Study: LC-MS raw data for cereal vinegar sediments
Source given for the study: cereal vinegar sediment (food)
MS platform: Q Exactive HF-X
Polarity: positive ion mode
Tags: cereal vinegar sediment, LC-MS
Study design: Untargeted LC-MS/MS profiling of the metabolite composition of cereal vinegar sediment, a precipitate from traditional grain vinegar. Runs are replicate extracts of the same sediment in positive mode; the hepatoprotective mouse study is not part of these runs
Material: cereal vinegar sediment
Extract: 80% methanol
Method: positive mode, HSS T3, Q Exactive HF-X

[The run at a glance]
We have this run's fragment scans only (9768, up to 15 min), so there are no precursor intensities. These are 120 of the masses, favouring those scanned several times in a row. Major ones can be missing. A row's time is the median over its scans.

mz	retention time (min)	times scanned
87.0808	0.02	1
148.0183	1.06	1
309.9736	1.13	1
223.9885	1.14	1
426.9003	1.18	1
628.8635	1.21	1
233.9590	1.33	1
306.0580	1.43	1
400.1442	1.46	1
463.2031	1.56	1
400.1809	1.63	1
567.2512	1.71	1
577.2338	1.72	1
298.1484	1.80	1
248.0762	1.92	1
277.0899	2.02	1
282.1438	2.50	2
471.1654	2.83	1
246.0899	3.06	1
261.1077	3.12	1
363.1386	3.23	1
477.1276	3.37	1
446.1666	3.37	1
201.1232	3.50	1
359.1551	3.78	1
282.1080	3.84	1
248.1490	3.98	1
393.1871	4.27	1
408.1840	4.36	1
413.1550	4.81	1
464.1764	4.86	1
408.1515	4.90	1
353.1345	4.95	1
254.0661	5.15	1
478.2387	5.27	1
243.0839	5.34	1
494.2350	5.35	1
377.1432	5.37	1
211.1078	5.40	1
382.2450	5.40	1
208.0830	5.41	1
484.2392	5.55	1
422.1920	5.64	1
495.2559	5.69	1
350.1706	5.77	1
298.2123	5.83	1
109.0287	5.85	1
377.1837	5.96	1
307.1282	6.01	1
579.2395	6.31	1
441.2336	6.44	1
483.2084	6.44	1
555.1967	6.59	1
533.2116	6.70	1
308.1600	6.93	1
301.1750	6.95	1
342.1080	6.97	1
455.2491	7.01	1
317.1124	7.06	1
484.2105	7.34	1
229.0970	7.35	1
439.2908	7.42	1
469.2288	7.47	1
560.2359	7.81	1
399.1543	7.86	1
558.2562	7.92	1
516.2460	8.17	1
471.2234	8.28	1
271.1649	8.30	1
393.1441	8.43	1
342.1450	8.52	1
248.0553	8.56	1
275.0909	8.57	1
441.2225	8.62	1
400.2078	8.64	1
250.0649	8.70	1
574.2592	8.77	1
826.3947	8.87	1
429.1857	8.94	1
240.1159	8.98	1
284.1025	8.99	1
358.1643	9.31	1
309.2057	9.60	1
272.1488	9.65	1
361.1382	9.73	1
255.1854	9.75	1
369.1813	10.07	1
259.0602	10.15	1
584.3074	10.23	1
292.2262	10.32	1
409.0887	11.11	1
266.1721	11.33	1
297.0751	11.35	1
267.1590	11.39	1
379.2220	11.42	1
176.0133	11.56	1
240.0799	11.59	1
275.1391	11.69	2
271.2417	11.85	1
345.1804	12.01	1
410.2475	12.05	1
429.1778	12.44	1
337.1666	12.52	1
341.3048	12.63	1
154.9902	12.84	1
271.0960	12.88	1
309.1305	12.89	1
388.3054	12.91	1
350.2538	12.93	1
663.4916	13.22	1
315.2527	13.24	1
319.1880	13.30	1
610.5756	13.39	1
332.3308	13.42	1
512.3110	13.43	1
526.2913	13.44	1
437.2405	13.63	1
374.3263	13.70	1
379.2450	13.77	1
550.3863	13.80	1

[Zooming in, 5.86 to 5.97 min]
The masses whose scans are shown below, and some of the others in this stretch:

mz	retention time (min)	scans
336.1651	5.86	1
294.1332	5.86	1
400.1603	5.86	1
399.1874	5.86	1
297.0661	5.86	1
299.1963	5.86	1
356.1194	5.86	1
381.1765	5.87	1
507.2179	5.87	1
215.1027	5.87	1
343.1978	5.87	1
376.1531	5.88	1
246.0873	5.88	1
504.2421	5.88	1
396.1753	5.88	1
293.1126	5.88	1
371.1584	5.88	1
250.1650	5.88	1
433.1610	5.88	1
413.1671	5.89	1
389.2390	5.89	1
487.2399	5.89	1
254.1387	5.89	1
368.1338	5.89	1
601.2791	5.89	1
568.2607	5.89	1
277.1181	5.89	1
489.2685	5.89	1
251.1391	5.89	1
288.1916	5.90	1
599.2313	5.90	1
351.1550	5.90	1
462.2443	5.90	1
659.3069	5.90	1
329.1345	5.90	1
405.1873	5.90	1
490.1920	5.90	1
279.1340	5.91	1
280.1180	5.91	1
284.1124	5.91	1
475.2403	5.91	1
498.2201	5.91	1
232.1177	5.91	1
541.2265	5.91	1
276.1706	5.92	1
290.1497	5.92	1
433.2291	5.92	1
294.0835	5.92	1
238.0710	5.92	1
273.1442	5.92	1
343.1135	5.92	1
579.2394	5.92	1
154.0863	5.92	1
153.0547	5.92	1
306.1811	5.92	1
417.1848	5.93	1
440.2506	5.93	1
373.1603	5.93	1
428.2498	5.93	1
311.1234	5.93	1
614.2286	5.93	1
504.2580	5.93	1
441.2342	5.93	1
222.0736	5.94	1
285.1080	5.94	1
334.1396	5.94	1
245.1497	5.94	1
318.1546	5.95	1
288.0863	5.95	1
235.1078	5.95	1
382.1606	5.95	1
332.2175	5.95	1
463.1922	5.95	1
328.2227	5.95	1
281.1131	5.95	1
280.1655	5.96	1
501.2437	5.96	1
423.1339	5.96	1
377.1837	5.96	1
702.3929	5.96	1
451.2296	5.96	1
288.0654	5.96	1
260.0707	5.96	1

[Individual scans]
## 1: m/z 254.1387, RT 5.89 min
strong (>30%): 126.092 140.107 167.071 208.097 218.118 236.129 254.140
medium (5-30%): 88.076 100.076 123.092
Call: Ion formula C13H20NO4+; adduct and structure open.
Fragment ions: 88.076 C4H10NO+; 100.076 C5H10NO+; 126.092 C7H12NO+; 140.107 C8H14NO+; 167.071 C9H11O3+ (C4H9NO lost); 208.097 C11H14NO3+ (C2H6O lost); 218.118 C13H16NO2+ (2 H2O lost); 236.129 C13H18NO3+ (H2O lost); 254.140 precursor

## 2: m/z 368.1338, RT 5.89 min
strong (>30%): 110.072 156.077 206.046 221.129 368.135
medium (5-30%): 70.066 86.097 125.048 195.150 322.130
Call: Ion formula probably C17H22NO8+. This spectrum alone may not be enough to confirm it.
Fragment ions: 70.066 C4H8N+; 86.097 C5H12N+; 125.048 C6H7NO2+•; 206.046 C10H8NO4+; 322.130 C16H20NO6+ (CH2O2 lost); 368.135 precursor

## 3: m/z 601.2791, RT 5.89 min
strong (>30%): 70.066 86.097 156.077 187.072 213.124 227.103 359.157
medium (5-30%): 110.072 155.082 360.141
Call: Fragments with one fitting formula: 156.077 C6H10N3O2+, 155.082 C7H11N2O2+, 110.072 C5H8N3+, 86.097 C5H12N+. No formula scored well. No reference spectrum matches.

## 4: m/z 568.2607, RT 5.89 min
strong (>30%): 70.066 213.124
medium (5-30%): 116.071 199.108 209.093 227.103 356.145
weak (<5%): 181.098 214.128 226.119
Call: C25H38N5O10+; most likely C25H37N5O10 as [M+H]+. No structure assigned. Likely class: Polypeptides.
Fragment ions: 70.066 C4H8N+; 116.071 C5H10NO2+; 199.108 C9H15N2O3+; 209.093 C10H13N2O3+; 213.124 C10H17N2O3+; 227.103 C10H15N2O4+

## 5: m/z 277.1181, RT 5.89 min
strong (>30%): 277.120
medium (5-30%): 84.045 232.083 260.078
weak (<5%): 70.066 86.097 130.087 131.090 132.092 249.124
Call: Ion formula probably C14H17N2O4+.
Fragment ions: 70.066 C4H8N+; 84.045 C4H6NO+; 86.097 C5H12N+; 130.087 C6H12NO2+; 249.124 C13H17N2O3+ (CO lost); 277.120 precursor

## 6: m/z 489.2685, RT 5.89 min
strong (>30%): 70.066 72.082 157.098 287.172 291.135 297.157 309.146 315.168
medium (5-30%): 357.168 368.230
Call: Fragments with one fitting formula: 157.098 C7H13N2O2+, 70.066 C4H8N+. No formula scored well. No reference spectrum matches.

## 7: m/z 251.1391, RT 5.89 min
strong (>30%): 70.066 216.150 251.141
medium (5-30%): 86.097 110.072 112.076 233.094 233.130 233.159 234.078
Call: Ion formula probably C13H19N2O3+.
Fragment ions: 70.066 C4H8N+; 86.097 C5H12N+; 112.076 C6H10NO+; 233.130 C13H17N2O2+ (H2O lost); 251.141 precursor

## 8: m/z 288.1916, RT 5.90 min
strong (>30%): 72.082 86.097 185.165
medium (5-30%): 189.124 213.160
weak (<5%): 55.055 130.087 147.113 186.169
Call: C13H26N3O4+; most likely C13H25N3O4 as [M+H]+. No structure assigned. Likely class: Polypeptides.
Fragment ions: 72.082 C4H10N+; 86.097 C5H12N+; 185.165 C10H21N2O+; 189.124 C8H17N2O3+ (C5H9NO lost); 213.160 C11H21N2O2+ (C2H5NO2 lost)
Candidates for C13H25N3O4 [M+H]+, with the chance of each: 43% Ile-Val-Gly, CCC(C)C(N)C(=O)NC(C(=O)NCC(=O)O)C(C)C; 4% Val-Ile-Gly, CCC(C)C(NC(=O)C(N)C(C)C)C(=O)NCC(=O)O; 53% not listed

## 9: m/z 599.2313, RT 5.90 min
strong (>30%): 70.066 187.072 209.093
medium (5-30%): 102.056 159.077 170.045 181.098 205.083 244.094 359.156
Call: Ion formula probably C33H35N4O5S+.
Fragment ions: 70.066 C4H8N+; 102.056 C4H8NO2+; 159.077 C6H11N2O3+; 170.045 C7H8NO4+; 181.098 C9H13N2O2+; 187.072 C7H11N2O4+; 205.083 C7H13N2O5+; 209.093 C10H13N2O3+; 244.094 C9H14N3O5+
Candidates for C33H34N4O5S [M+H]+, with the chance of each: 20% N#Cc1ccc(OC(C(=O)Nc2nc3cc(CO)c(CO)cc3s2)c2ccc(C(=O)CCCN3CCCCC3)cc2)cc1; 80% not listed

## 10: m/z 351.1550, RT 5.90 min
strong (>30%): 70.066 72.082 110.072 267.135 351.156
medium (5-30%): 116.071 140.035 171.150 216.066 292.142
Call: C17H23N2O6+; most likely C17H22N2O6 as [M+H]+. No structure assigned. This scan alone may not settle the call.
Fragment ions: 70.066 C4H8N+; 72.082 C4H10N+; 116.071 C5H10NO2+; 140.035 C6H6NO3+; 171.150 C9H19N2O+; 216.066 C12H10NO3+; 267.135 C13H19N2O4+ (C4H4O2 lost); 351.156 precursor

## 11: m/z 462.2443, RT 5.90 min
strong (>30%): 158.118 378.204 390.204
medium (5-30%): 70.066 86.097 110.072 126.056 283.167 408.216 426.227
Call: Fragments with one fitting formula: 158.118 C8H16NO2+, 126.056 C6H8NO2+, 110.072 C5H8N3+, 86.097 C5H12N+, 70.066 C4H8N+. Ranked ion formulas (unconfirmed): C20H36N3O9+, score 0.43. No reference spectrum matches.

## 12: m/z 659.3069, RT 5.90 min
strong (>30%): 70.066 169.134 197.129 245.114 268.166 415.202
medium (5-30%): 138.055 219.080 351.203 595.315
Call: Fragments with one fitting formula: 169.134 C9H17N2O+, 138.055 C7H8NO2+. No formula scored well. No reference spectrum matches.

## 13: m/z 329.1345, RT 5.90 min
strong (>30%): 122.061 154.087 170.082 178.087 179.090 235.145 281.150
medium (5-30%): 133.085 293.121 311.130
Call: Fragments with one fitting formula: 170.082 C8H12NO3+, 154.087 C8H12NO2+, 122.061 C7H8NO+. No formula scored well. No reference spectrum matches.

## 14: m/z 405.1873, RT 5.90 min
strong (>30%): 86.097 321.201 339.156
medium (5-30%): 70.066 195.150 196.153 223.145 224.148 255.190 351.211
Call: Fragments with one fitting formula: 86.097 C5H12N+, 70.066 C4H8N+. Ranked ion formulas (unconfirmed): C18H33N2O4S2+, score 0.45. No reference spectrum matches.

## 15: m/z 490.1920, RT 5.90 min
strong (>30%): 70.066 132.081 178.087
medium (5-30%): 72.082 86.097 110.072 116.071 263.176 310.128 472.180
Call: C21H32NO12+; most likely C21H31NO12 as [M+H]+. No structure assigned.
Fragment ions: 70.066 C4H8N+; 72.082 C4H10N+; 86.097 C5H12N+; 116.071 C5H10NO2+; 132.081 C9H10N+; 178.087 C10H12NO2+

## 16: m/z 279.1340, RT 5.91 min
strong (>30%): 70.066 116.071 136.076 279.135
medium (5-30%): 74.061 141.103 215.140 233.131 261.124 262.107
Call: Ion formula C14H19N2O4+; adduct and structure open. Likely class: Carboxylic acids and derivatives. Possibly formed in the source.
Fragment ions: 70.066 C4H8N+; 74.061 C3H8NO+; 116.071 C5H10NO2+; 136.076 C8H10NO+; 141.103 C7H13N2O+; 261.124 C14H17N2O3+ (H2O lost); 279.135 precursor

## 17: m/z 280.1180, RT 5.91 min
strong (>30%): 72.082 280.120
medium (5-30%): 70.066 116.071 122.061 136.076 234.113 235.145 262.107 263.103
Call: Ion formula C14H18NO5+; adduct and structure open. Likely class: Carboxylic acids and derivatives.
Fragment ions: 70.066 C4H8N+; 72.082 C4H10N+; 116.071 C5H10NO2+; 122.061 C7H8NO+; 136.076 C8H10NO+; 234.113 C13H16NO3+ (CH2O2 lost); 280.120 precursor

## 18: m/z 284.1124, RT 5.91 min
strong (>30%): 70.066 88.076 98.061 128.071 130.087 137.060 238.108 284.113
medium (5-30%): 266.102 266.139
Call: C13H18NO6+; most likely C13H17NO6 as [M+H]+. No structure assigned. Likely class: Carboxylic acids and derivatives.
Fragment ions: 70.066 C4H8N+; 88.076 C4H10NO+; 98.061 C5H8NO+; 128.071 C6H10NO2+; 130.087 C6H12NO2+; 137.060 C8H9O2+; 238.108 C12H16NO4+ (CH2O2 lost); 284.113 precursor
Candidates for C13H17NO6 [M+H]+, with the chance of each: 19% O=C(O)CCC(NCCc1ccc(O)c(O)c1)C(=O)O (in silico); 11% 2-[(4-hydroxy-3-methoxyphenyl)methylamino]pentanedioic acid, COc1cc(CNC(CCC(=O)O)C(=O)O)ccc1O; 70% not listed

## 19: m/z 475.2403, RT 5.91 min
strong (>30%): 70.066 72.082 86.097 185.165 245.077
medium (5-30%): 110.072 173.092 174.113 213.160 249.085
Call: Fragments with one fitting formula: 174.113 C8H16NO3+, 173.092 C7H13N2O3+, 110.072 C5H8N3+, 86.097 C5H12N+, 72.082 C4H10N+. No formula scored well. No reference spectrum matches.

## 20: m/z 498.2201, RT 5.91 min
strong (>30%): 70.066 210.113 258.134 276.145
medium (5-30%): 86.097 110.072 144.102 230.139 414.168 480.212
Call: Ion formula probably C20H36NO13+.
Fragment ions: 70.066 C4H8N+; 86.097 C5H12N+; 144.102 C7H14NO2+; 210.113 C11H16NO3+; 230.139 C11H20NO4+; 258.134 C12H20NO5+; 276.145 C12H22NO6+

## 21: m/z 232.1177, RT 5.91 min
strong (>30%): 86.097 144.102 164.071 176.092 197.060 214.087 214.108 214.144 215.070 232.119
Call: Ion formula probably C10H18NO5+.
Fragment ions: 86.097 C5H12N+; 144.102 C7H14NO2+ (C3H4O3 lost); 164.071 C9H10NO2+; 176.092 C7H14NO4+ (C3H4O lost); 214.108 C10H16NO4+ (H2O lost); 232.119 precursor

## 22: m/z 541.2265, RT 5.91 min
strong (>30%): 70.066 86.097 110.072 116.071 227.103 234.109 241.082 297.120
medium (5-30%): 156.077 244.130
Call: Fragments with one fitting formula: 156.077 C6H10N3O2+, 116.071 C5H10NO2+, 110.072 C5H8N3+, 86.097 C5H12N+. No formula scored well. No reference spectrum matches.

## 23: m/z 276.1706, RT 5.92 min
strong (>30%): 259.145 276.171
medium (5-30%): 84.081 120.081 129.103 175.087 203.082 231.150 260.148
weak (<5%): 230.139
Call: Ion formula C15H22N3O2+; adduct and structure open. Likely class: Carboxylic acids and derivatives.
Fragment ions: 84.081 C5H10N+; 120.081 C8H10N+; 129.103 C6H13N2O+; 175.087 C10H11N2O+; 203.082 C11H11N2O2+ (C4H11N lost); 231.150 C14H19N2O+ (CH3NO lost); 259.145 C15H19N2O2+ (NH3 lost); 276.171 precursor
Candidates for C15H21N3O2 [M+H]+, with the chance of each: 39% 3-(4-aminobutyl)-6-benzylpiperazine-2,5-dione, NCCCCC1NC(=O)C(Cc2ccccc2)NC1=O; 61% not listed

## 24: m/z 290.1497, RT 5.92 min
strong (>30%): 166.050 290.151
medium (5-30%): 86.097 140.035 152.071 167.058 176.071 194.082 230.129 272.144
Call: Ion formula C15H20N3O3+; adduct and structure open.
Fragment ions: 86.097 C5H12N+; 140.035 C6H6NO3+; 152.071 C8H10NO2+; 166.050 C8H8NO3+; 167.058 C8H9NO3+•; 176.071 C10H10NO2+; 194.082 C10H12NO3+ (C5H8N2 lost); 230.129 C13H16N3O+ (C2H4O2 lost); 290.151 precursor

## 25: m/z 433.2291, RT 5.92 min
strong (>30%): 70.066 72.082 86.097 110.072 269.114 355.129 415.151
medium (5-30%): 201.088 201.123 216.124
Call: Ion formula probably C18H33N4O8+. This scan alone may not settle the call.
Fragment ions: 70.066 C4H8N+; 72.082 C4H10N+; 86.097 C5H12N+; 110.072 C5H8N3+; 201.088 C8H13N2O4+; 201.123 C9H17N2O3+; 216.124 C10H18NO4+; 269.114 C12H17N2O5+
Candidates for C18H32N4O8 [M+H]+, with the chance of each: 28% O=C(O)CN1CCCN(CC(=O)O)CCN(CC(=O)O)CCCN(CC(=O)O)CC1; 3% Asp-Leu-Val-Ser, CC(C)CC(NC(=O)C(N)CC(=O)O)C(=O)NC(C(=O)NC(CO)C(=O)O)C(C)C; 69% not listed

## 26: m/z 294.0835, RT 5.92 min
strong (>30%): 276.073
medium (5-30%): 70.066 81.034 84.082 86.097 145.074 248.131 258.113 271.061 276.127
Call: Mass differences fit H2O to 276.073. Fragments with one fitting formula: 86.097 C5H12N+, 81.034 C5H5O+, 70.066 C4H8N+. No formula scored well. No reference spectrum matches.

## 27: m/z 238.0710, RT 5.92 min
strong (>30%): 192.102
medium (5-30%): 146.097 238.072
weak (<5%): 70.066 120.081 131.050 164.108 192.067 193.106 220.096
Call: Ion formula C11H12NO5+; adduct and structure open. This scan alone may not settle the call. Much of the strong signal is not assigned to this ion.

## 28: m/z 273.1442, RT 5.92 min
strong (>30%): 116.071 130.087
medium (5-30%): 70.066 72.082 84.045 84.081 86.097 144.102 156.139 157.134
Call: Ion formula C12H21N2O5+; adduct and structure open. Likely class: Carboxylic acids and derivatives.
Fragment ions: 70.066 C4H8N+; 72.082 C4H10N+; 84.045 C4H6NO+; 84.081 C5H10N+; 86.097 C5H12N+; 116.071 C5H10NO2+; 130.087 C6H12NO2+; 144.102 C7H14NO2+; 156.139 C9H18NO+; 157.134 C8H17N2O+

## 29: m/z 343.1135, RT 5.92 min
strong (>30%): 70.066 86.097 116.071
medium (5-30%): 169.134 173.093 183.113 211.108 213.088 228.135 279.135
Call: Formula C14H18N2O8 ([M+H]+), rings plus double bonds: 7. No structure assigned.
Fragment ions: 70.066 C4H8N+; 86.097 C5H12N+; 116.071 C5H10NO2+; 173.093 C7H13N2O3+; 183.113 C9H15N2O2+; 211.108 C10H15N2O3+; 213.088 C9H13N2O4+

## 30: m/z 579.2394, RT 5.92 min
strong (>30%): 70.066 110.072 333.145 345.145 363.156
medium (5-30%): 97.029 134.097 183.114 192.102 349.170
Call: Fragments with one fitting formula: 134.097 C9H12N+, 110.072 C5H8N3+, 97.029 C5H5O2+. No formula scored well. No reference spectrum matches.

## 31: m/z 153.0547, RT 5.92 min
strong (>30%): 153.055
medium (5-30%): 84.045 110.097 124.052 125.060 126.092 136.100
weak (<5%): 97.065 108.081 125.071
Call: Ion formula probably C8H9O3+.

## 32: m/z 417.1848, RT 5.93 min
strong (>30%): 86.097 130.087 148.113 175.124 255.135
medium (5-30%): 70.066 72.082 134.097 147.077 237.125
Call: Mass differences fit C6H10O5 to 255.135. Fragments with one fitting formula: 148.113 C10H14N+, 147.077 C5H11N2O3+, 134.097 C9H12N+, 130.087 C6H12NO2+, 86.097 C5H12N+, 72.082 C4H10N+, 70.066 C4H8N+. Ranked ion formulas (unconfirmed): C22H29N2O4S+, score 0.09. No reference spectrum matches.

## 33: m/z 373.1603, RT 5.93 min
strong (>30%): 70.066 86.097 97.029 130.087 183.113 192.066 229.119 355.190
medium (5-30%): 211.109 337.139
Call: Ion formula probably C16H25N2O8+.
Fragment ions: 70.066 C4H8N+; 86.097 C5H12N+; 97.029 C5H5O2+; 130.087 C6H12NO2+; 183.113 C9H15N2O2+; 192.066 C10H10NO3+; 211.109 C10H15N2O3+; 229.119 C10H17N2O4+

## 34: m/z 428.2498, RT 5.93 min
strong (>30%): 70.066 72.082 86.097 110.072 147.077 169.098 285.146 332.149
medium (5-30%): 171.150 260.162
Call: C19H34N5O6+; most likely C19H33N5O6 as [M+H]+. No structure assigned.
Fragment ions: 70.066 C4H8N+; 72.082 C4H10N+; 86.097 C5H12N+; 110.072 C5H8N3+; 147.077 C5H11N2O3+; 169.098 C8H13N2O2+; 171.150 C9H19N2O+; 260.162 C11H22N3O4+; 285.146 C13H21N2O5+; 332.149 C16H20N4O4+•

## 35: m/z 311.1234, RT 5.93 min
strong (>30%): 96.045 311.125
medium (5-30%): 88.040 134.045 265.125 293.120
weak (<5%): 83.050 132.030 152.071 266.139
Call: Ion formula probably C14H19N2O6+. This spectrum alone may not be enough to confirm it.
Fragment ions: 83.050 C5H7O+; 88.040 C3H6NO2+; 96.045 C5H6NO+; 132.030 C4H6NO4+; 134.045 C4H8NO4+; 152.071 C8H10NO2+; 311.125 precursor

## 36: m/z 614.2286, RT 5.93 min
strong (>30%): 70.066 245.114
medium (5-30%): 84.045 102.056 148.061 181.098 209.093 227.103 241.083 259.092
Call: Fragments with one fitting formula: 148.061 C5H10NO4+, 102.056 C4H8NO2+, 84.045 C4H6NO+, 70.066 C4H8N+. No formula scored well. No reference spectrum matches.

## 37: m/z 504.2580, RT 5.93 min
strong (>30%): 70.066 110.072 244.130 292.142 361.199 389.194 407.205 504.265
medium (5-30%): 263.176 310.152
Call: Ion formula probably C23H34N7O6+. This ion alone may not settle the call.
Fragment ions: 70.066 C4H8N+; 110.072 C5H8N3+; 244.130 C10H18N3O4+; 263.176 C15H23N2O2+; 292.142 C13H18N5O3+; 310.152 C13H20N5O4+; 361.199 C17H25N6O3+; 389.194 C18H25N6O4+; 407.205 C18H27N6O5+ (C5H7NO lost)

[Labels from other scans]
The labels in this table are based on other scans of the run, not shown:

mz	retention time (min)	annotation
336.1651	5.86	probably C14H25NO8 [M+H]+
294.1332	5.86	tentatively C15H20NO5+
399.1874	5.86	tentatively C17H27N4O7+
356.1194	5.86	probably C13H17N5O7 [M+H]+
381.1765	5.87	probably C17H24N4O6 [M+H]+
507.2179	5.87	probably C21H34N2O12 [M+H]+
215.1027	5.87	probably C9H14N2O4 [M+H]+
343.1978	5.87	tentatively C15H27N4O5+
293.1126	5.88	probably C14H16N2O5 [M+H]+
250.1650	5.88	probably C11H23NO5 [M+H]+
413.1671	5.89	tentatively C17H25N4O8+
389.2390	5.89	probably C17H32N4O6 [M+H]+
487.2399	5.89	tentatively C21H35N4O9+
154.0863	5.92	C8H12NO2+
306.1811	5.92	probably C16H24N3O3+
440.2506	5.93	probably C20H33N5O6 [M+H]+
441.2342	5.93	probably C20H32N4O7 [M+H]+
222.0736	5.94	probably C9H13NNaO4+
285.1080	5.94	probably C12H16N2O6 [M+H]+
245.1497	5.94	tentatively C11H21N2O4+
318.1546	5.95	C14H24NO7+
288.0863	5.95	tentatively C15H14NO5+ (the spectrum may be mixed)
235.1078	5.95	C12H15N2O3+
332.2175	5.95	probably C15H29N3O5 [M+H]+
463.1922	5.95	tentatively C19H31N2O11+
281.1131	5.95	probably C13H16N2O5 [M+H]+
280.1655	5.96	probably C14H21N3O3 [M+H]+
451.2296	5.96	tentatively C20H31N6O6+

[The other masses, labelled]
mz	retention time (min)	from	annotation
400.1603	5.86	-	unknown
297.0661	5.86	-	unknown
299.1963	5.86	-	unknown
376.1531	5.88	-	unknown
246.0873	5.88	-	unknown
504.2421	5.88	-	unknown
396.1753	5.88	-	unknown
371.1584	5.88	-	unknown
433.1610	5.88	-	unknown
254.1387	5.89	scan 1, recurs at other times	C13H20NO4+ (perhaps background, or a peak's tail)
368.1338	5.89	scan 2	tentatively C17H22NO8+
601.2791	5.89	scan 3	unknown
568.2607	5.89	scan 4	probably C25H37N5O10 [M+H]+
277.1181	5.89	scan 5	tentatively C14H17N2O4+
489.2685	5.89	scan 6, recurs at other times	unknown (perhaps background, or a peak's tail)
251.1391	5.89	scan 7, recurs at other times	tentatively C13H19N2O3+ (perhaps background, or a peak's tail)
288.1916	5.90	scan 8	probably C13H25N3O4 [M+H]+
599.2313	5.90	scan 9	tentatively C33H35N4O5S+
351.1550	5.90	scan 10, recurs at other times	probably C17H22N2O6 [M+H]+ (perhaps background, or a peak's tail)
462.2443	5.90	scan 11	unknown
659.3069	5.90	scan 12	unknown
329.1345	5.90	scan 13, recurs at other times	unknown (perhaps background, or a peak's tail)
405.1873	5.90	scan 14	unknown
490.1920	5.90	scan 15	probably C21H31NO12 [M+H]+
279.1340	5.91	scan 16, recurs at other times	C14H19N2O4+ (perhaps background, or a peak's tail)
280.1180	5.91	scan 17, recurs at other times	C14H18NO5+ (perhaps background, or a peak's tail)
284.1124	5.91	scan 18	probably C13H17NO6 [M+H]+
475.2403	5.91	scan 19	unknown
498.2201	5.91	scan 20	tentatively C20H36NO13+
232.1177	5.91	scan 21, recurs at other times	tentatively C10H18NO5+ (perhaps background, or a peak's tail)
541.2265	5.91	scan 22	unknown
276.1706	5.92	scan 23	C15H22N3O2+
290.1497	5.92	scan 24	C15H20N3O3+
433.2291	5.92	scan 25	tentatively C18H33N4O8+
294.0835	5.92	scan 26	unknown
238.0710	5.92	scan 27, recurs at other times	probably C11H12NO5+ (the spectrum may be mixed) (perhaps background, or a peak's tail)
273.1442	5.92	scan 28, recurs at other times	C12H21N2O5+ (perhaps background, or a peak's tail)
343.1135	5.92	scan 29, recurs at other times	probably C14H18N2O8 [M+H]+ (perhaps background, or a peak's tail)
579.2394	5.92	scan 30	unknown
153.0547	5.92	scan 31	tentatively C8H9O3+
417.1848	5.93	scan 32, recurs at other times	unknown (perhaps background, or a peak's tail)
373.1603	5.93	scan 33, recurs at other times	tentatively C16H25N2O8+ (perhaps background, or a peak's tail)
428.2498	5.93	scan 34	probably C19H33N5O6 [M+H]+
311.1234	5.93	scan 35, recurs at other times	tentatively C14H19N2O6+ (perhaps background, or a peak's tail)
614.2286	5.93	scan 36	unknown
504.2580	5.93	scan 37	tentatively C23H34N7O6+
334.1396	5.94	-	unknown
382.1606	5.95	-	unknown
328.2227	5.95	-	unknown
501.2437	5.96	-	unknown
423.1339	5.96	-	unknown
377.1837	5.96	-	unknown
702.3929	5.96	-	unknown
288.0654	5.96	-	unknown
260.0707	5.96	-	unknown